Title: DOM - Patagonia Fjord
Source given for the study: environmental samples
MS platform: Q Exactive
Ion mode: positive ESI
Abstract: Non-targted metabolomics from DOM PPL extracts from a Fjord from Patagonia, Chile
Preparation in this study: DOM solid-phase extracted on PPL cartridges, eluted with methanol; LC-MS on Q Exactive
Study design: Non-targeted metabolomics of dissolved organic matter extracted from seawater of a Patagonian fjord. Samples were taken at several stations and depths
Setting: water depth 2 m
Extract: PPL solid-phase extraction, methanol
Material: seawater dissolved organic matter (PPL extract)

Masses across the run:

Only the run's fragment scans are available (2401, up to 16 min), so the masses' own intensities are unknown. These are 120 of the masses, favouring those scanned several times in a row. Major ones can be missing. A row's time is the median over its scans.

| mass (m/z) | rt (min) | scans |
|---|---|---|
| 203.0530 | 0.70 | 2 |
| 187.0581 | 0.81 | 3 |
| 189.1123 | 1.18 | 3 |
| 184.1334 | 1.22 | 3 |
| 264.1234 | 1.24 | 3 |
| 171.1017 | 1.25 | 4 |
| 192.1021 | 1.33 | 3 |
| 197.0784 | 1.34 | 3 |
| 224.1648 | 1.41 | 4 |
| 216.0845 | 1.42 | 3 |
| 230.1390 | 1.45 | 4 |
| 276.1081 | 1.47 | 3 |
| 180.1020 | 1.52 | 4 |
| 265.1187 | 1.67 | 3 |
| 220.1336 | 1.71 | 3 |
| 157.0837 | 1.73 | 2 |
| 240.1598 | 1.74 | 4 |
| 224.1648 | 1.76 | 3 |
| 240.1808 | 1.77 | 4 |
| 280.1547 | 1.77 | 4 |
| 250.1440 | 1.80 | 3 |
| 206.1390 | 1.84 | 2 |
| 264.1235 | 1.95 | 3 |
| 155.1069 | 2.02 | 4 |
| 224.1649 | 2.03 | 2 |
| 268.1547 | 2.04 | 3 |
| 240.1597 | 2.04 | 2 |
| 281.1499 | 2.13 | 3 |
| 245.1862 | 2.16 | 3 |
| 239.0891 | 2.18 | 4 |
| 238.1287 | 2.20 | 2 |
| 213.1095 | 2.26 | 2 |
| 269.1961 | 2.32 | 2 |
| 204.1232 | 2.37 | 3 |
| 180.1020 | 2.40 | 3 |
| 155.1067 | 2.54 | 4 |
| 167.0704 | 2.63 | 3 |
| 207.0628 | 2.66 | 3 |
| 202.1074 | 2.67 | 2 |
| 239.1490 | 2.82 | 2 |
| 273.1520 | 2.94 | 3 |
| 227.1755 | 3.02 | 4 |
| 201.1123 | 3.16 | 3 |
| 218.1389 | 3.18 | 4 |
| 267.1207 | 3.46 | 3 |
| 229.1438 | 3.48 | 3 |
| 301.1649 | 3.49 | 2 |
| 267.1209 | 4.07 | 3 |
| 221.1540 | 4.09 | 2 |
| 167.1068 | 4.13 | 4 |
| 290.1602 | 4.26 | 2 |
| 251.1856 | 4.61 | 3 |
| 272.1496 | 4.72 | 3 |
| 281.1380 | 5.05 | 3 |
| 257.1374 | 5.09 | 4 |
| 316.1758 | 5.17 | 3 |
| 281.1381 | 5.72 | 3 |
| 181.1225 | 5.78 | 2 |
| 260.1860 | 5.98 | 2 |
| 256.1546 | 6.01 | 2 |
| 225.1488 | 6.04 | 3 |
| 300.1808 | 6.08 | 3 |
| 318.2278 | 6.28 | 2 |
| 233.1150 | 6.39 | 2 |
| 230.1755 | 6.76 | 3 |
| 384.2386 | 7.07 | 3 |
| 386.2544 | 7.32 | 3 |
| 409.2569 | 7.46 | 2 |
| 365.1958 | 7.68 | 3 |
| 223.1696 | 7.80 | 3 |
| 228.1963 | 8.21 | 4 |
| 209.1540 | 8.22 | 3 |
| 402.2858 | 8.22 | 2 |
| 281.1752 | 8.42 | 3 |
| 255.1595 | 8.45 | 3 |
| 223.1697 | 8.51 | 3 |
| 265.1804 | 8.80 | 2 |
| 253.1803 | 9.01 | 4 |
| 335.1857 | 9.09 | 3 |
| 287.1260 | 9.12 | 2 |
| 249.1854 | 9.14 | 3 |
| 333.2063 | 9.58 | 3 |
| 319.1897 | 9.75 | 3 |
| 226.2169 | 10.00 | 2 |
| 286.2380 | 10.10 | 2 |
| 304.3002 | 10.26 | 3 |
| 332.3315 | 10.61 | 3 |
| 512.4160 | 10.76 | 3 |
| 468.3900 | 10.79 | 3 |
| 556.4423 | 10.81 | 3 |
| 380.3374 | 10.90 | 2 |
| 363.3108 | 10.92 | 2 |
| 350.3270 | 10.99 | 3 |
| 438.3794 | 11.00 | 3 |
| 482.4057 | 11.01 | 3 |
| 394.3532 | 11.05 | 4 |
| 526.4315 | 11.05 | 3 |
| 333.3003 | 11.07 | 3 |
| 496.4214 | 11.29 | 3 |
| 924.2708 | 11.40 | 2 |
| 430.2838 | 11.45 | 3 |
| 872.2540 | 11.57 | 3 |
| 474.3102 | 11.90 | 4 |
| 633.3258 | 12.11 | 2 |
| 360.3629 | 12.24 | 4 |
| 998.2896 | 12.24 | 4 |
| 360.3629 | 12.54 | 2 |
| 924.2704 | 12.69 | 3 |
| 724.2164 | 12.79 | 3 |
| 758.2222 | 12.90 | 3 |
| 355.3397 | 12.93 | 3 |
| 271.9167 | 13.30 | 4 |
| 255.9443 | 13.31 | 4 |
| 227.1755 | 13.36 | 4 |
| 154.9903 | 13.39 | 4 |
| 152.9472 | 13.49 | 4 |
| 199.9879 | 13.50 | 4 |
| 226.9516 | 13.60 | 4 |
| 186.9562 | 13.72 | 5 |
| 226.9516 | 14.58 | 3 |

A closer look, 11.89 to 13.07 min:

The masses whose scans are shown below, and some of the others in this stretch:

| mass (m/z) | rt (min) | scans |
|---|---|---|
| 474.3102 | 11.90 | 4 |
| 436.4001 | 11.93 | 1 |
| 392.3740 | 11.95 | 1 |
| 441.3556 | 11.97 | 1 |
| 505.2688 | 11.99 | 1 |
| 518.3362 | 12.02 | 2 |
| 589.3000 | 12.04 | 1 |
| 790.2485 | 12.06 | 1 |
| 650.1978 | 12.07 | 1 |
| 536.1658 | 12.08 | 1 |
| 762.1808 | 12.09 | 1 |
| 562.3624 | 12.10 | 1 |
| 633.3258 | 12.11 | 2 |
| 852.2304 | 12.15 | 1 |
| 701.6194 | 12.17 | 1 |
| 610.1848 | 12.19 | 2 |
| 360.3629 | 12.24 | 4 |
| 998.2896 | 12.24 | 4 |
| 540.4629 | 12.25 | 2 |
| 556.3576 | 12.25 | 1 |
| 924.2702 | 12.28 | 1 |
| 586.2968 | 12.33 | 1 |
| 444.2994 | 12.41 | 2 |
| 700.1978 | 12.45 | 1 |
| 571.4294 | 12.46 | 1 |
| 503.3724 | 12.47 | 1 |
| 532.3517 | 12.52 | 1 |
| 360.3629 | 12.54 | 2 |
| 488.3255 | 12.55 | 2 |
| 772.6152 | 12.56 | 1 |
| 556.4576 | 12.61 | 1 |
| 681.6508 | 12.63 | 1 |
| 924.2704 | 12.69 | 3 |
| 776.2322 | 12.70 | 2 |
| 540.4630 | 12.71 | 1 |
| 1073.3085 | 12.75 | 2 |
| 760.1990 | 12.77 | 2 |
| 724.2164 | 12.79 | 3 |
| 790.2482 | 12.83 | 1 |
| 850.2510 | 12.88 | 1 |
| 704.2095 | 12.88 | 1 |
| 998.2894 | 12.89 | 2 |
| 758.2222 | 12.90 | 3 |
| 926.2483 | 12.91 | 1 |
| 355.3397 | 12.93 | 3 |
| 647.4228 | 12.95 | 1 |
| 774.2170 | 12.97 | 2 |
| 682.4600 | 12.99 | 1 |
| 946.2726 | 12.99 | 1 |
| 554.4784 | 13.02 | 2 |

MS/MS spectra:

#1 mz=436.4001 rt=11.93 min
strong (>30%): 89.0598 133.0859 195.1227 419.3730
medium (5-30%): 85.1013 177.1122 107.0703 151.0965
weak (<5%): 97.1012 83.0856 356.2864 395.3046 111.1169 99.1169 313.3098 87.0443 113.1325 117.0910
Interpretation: Likely 2-[2-[2-(2-hexadecoxyethoxy)ethoxy]ethoxy]ethanol, CCCCCCCCCCCCCCCCOCCOCCOCCOCCO or a close isomer (C24H50O5, [M+NH4]+). Confidence 0.73. Likely class: Organooxygen compounds.
Assigned peaks: 85.1013 C6H13+ | 97.1012 C7H13+ | 107.0703 C4H11O3+ | 151.0965 C6H15O4+ | 195.1227 C8H19O5+ | 419.3730 C24H51O5+ loss of NH3

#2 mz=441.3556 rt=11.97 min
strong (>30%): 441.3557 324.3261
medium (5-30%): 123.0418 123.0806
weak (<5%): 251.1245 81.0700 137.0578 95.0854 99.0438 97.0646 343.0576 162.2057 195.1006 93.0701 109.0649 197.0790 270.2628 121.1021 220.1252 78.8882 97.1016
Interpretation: Appears at about the same time as scan 1, and together they fit one molecule, C24H50O5, as [M+NH4]+ there and [M+Na]+ here. The ion is then C24H50NaO5+.
Assigned peaks: 81.0700 C6H9+ | 93.0701 C7H9+ | 95.0854 C7H11+ | 97.0646 C6H9O+ | 97.1016 C7H13+ | 99.0438 C5H7O2+ | 109.0649 C7H9O+ | 441.3557 precursor

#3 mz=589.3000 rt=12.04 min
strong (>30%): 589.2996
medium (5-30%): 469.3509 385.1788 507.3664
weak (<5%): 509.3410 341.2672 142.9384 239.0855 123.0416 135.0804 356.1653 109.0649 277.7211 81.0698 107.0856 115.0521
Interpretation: Low-mass fragments fit 109.0649 C7H9O+, 107.0856 C8H11+, 81.0698 C6H9+. No confident formula. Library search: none.

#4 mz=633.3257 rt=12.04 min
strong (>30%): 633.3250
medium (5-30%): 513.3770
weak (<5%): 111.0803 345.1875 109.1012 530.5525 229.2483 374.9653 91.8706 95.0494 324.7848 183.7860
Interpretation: Low-mass fragments fit 111.0803 C7H11O+, 109.1012 C8H13+, 95.0494 C6H7O+. No confident formula. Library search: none.

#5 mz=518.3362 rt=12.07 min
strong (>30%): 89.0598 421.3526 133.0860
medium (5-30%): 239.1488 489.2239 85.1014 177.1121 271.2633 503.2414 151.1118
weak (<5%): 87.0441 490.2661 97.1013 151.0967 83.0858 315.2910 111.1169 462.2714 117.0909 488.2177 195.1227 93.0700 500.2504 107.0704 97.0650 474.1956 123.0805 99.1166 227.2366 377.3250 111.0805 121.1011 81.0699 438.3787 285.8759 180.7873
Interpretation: Tentatively CCCCCCCCCCCCCOCCOCCOCCOCCOCCOS(=O)(=O)O or a related isomer (C23H48O9S, [M+NH4]+). Confidence 0.70. Likely class: Organic sulfuric acids and derivatives.
Assigned peaks: 85.1014 C6H13+ | 87.0441 C4H7O2+ | 89.0598 C4H9O2+ | 97.1013 C7H13+ | 151.0967 C6H15O4+ | 151.1118 C10H15O+ | 177.1121 C8H17O4+ | 239.1488 C10H23O6+ | 271.2633 C17H35O2+ | 421.3526 C23H49O6+ loss of H3NO3S

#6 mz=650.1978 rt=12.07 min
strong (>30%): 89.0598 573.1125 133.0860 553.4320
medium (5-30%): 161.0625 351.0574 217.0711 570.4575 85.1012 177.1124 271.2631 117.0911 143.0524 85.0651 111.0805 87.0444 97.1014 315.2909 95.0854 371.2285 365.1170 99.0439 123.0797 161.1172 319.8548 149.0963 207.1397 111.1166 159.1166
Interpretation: Low-mass fragments fit 161.1172 C8H17O3+, 159.1166 C12H15+, 117.0911 C6H13O2+, 111.1166 C8H15+, 111.0805 C7H11O+, 99.0439 C5H7O2+, 97.1014 C7H13+, 95.0854 C7H11+, 89.0598 C4H9O2+, 87.0444 C4H7O2+, 85.1012 C6H13+, 85.0651 C5H9O+. Often a marker: 89.0598 (polyethylene glycol unit); isomers are possible. No confident formula. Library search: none.

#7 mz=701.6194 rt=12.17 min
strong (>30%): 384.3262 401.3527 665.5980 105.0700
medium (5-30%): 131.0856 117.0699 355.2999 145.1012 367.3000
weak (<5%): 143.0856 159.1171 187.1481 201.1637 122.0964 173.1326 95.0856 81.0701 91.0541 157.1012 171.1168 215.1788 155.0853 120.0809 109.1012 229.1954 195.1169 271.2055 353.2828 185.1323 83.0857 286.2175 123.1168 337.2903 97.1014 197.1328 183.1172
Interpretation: Tentatively CCCCCCC(O)CCCCCCCCCCC(=O)NCc1cccc(CNC(=O)CCCCCCCCCCC(O)CCCCCC)c1 or a related isomer (C44H80N2O4, [M+H]+). Confidence 0.53. Likely class: Fatty Acyls.
Assigned peaks: 105.0700 C8H9+ | 117.0699 C9H9+ | 131.0856 C10H11+ | 143.0856 C11H11+ | 145.1012 C11H13+ | 159.1171 C12H15+ | 187.1481 C14H19+ | 355.2999 C25H39O+ | 367.3000 C26H39O+ | 384.3262 C26H42NO+ | 401.3527 C26H45N2O+ | 665.5980 C44H77N2O2+ loss of 2 H2O

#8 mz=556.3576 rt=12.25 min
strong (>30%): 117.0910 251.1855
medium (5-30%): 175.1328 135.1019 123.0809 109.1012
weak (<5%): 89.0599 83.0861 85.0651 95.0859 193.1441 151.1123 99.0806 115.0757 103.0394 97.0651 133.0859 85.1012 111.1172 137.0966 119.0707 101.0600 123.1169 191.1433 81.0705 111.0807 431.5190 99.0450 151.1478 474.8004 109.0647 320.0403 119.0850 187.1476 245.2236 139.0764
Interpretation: Low-mass fragments fit 135.1019 C6H15O3+, 117.0910 C6H13O2+, 109.1012 C8H13+. No confident formula. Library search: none.

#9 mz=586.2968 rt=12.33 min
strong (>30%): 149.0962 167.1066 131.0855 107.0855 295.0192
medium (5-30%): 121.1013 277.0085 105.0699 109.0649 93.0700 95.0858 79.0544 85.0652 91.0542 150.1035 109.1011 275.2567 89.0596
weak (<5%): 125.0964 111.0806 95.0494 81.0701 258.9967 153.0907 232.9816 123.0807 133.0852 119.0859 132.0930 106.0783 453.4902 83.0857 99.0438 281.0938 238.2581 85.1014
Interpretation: Low-mass fragments fit 131.0855 C10H11+, 109.1011 C8H13+, 109.0649 C7H9O+, 107.0855 C8H11+, 105.0699 C8H9+, 95.0858 C7H11+, 93.0700 C7H9+, 91.0542 C7H7+, 89.0596 C4H9O2+, 85.0652 C5H9O+, 79.0544 C6H7+. Formula candidates: C27H44N3O11+ 0.19. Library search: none.

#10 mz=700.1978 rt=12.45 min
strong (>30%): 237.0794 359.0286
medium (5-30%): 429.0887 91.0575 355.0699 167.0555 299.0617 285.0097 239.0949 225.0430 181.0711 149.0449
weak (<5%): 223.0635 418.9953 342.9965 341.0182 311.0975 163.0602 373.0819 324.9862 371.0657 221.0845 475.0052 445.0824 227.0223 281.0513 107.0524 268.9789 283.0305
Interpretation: Reads as siloxane background ion. Confidence 0.95.

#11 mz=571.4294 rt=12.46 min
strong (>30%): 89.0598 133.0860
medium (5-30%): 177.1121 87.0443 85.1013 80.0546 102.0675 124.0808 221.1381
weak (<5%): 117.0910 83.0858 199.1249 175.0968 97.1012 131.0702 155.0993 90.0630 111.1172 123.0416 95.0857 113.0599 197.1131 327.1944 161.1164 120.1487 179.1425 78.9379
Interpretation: Low-mass fragments fit 89.0598 C4H9O2+, 87.0443 C4H7O2+, 85.1013 C6H13+. Often a marker: 89.0598 (polyethylene glycol unit); isomers are possible. No confident formula. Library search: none.

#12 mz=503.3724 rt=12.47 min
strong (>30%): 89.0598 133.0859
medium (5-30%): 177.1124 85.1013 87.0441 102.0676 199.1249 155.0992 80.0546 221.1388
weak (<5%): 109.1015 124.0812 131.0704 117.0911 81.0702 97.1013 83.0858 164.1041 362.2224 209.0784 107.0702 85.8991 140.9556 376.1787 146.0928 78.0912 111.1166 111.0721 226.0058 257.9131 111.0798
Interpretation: Low-mass fragments fit 89.0598 C4H9O2+, 87.0441 C4H7O2+, 85.1013 C6H13+. Often a marker: 89.0598 (polyethylene glycol unit); isomers are possible. No confident formula. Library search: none.

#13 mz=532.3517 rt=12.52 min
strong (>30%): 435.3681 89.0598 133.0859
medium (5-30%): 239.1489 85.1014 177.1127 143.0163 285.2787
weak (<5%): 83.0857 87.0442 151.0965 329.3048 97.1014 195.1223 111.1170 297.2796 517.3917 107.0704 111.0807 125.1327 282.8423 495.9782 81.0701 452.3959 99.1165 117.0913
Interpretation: Tentatively CCCCCCCCCCCCCCOCCOCCOCCOCCOCCOS(=O)(=O)O or a related isomer (C24H50O9S, [M+NH4]+). Confidence 0.58. Likely class: Organic sulfuric acids and derivatives.
Assigned peaks: 83.0857 C6H11+ | 85.1014 C6H13+ | 87.0442 C4H7O2+ | 89.0598 C4H9O2+ | 143.0163 C6H7O2S+ | 151.0965 C6H15O4+ | 177.1127 C8H17O4+ | 239.1489 C10H23O6+ | 285.2787 C18H37O2+ | 435.3681 C24H51O6+ loss of H3NO3S

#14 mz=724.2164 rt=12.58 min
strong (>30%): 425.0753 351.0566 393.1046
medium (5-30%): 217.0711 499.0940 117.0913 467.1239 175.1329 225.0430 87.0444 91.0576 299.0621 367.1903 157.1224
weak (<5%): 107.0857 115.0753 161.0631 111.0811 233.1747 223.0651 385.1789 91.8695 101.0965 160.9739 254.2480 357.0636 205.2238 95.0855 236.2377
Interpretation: Low-mass fragments fit 157.1224 C9H17O2+, 117.0913 C6H13O2+, 87.0444 C4H7O2+. No confident formula. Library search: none.

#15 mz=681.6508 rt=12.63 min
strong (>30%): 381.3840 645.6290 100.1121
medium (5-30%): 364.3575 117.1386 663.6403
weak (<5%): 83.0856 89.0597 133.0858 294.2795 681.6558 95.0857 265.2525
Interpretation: Tentatively CCCCCCC(O)CCCCCCCCCCC(=O)NCCCCCCNC(=O)CCCCCCCCCCC(O)CCCCCC or a related isomer (C42H84N2O4, [M+H]+). Confidence 0.59. Likely class: Fatty Acyls.
Assigned peaks: 100.1121 C6H14N+ | 117.1386 C6H17N2+ | 364.3575 C24H46NO+ | 381.3840 C24H49N2O+ | 645.6290 C42H81N2O2+ loss of 2 H2O | 663.6403 C42H83N2O3+ loss of H2O | 681.6558 precursor

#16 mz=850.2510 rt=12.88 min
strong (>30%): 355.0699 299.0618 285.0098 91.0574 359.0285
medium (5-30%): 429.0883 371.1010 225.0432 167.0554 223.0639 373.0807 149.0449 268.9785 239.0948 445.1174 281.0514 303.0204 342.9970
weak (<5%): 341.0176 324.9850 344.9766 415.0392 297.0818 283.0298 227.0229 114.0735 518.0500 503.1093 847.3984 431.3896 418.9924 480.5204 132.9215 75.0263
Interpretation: Reads as siloxane background ion. Confidence 0.95.

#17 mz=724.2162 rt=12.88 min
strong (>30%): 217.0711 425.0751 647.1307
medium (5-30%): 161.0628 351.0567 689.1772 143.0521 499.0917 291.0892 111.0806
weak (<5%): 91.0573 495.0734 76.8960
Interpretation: Losses from the precursor: H2O + NH3 to 689.1772. Low-mass fragments fit 111.0806 C7H11O+. No confident formula. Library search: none.

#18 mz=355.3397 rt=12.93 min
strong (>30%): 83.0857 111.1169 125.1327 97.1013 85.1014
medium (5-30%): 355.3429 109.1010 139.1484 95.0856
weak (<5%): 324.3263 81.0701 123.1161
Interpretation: Ion C23H47S+, likely [M+H]+ of C23H46S; structure open. Confidence 0.71.
Assigned peaks: 81.0701 C6H9+ | 83.0857 C6H11+ | 85.1014 C6H13+ | 95.0856 C7H11+ | 97.1013 C7H13+ | 109.1010 C8H13+ | 111.1169 C8H15+ | 125.1327 C9H17+ | 139.1484 C10H19+ | 355.3429 precursor

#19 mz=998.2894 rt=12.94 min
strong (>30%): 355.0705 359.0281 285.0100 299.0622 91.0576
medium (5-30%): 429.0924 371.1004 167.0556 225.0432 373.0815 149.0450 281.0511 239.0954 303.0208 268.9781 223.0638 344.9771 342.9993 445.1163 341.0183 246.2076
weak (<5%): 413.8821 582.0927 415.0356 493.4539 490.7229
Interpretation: Reads as siloxane background ion. Confidence 0.95.

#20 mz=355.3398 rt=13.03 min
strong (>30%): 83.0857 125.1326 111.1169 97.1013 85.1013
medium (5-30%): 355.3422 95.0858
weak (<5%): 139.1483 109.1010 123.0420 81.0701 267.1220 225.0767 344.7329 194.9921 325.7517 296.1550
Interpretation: Ion C23H47S+, likely [M+H]+ of C23H46S; structure open. Confidence 0.71.
Assigned peaks: 83.0857 C6H11+ | 85.1013 C6H13+ | 95.0858 C7H11+ | 97.1013 C7H13+ | 111.1169 C8H15+ | 125.1326 C9H17+ | 355.3422 precursor

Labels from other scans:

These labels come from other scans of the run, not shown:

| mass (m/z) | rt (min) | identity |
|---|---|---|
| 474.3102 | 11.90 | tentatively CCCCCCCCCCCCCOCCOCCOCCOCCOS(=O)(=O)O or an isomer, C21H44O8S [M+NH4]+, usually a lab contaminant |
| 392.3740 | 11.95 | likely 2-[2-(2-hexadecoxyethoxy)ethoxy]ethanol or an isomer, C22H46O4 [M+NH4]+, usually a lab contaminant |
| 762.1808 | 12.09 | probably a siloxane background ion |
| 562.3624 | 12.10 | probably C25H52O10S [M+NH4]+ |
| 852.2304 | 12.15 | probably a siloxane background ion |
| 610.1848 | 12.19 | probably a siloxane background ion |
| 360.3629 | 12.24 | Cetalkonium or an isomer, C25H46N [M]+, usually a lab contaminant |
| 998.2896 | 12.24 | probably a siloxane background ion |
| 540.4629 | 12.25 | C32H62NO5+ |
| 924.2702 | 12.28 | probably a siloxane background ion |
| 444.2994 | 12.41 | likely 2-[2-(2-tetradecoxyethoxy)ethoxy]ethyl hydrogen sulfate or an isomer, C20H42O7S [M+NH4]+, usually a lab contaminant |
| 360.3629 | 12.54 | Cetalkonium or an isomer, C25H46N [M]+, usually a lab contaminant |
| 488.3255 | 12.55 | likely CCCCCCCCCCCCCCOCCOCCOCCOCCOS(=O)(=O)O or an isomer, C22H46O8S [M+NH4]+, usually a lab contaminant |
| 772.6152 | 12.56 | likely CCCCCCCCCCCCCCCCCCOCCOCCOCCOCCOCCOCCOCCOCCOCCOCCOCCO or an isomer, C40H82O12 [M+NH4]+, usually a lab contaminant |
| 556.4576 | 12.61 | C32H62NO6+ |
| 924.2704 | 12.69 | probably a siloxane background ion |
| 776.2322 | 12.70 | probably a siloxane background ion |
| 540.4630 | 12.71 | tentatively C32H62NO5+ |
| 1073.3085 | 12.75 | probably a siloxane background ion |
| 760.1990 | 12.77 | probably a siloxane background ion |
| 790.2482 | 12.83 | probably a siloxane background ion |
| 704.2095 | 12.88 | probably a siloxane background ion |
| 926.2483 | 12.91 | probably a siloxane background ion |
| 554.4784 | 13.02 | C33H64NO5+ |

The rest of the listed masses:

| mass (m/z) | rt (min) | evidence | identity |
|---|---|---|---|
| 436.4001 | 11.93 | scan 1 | likely 2-[2-[2-(2-hexadecoxyethoxy)ethoxy]ethoxy]ethanol or an isomer, C24H50O5 [M+NH4]+, usually a lab contaminant |
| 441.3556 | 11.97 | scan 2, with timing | probably [M+Na]+ of the molecule that gives 436.4001 (C24H50O5), usually a lab contaminant |
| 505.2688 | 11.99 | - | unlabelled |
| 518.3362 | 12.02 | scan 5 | tentatively CCCCCCCCCCCCCOCCOCCOCCOCCOCCOS(=O)(=O)O or an isomer, C23H48O9S [M+NH4]+, usually a lab contaminant |
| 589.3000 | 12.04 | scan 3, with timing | probably [M+2Na-H]+ of the molecule that gives 562.3624 (C25H52O10S) |
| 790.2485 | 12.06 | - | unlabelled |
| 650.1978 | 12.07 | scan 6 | unlabelled |
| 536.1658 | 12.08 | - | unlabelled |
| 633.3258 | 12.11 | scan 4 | unlabelled |
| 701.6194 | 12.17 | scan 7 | tentatively CCCCCCC(O)CCCCCCCCCCC(=O)NCc1cccc(CNC(=O)CCCCCCCCCCC(O)CCCCCC)c1 or an isomer, C44H80N2O4 [M+H]+, usually a lab contaminant |
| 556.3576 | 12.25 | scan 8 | unlabelled |
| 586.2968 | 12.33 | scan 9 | unlabelled |
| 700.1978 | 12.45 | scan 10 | probably a siloxane background ion |
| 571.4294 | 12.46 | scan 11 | unlabelled |
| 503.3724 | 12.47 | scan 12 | unlabelled |
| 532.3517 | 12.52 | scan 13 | tentatively CCCCCCCCCCCCCCOCCOCCOCCOCCOCCOS(=O)(=O)O or an isomer, C24H50O9S [M+NH4]+, usually a lab contaminant |
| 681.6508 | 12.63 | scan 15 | tentatively CCCCCCC(O)CCCCCCCCCCC(=O)NCCCCCCNC(=O)CCCCCCCCCCC(O)CCCCCC or an isomer, C42H84N2O4 [M+H]+, usually a lab contaminant |
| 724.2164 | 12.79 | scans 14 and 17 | unlabelled |
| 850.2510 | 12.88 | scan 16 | probably a siloxane background ion |
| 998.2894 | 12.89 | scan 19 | probably a siloxane background ion |
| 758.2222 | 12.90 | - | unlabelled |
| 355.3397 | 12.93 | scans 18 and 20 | probably C23H46S [M+H]+ |
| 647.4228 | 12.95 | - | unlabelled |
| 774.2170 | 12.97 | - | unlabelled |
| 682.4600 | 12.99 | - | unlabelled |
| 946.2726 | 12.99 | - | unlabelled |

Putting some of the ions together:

- At 11.93 min, 2 masses probably come from one molecule, likely 2-[2-[2-(2-hexadecoxyethoxy)ethoxy]ethoxy]ethanol or an isomer (C24H50O5), usually a lab contaminant: 436.4001 [M+NH4]+ and 441.3556 [M+Na]+.
- At 12.10 min, 2 masses probably come from one molecule, C25H52O10S: 562.3624 [M+NH4]+ and 589.3000 [M+2Na-H]+.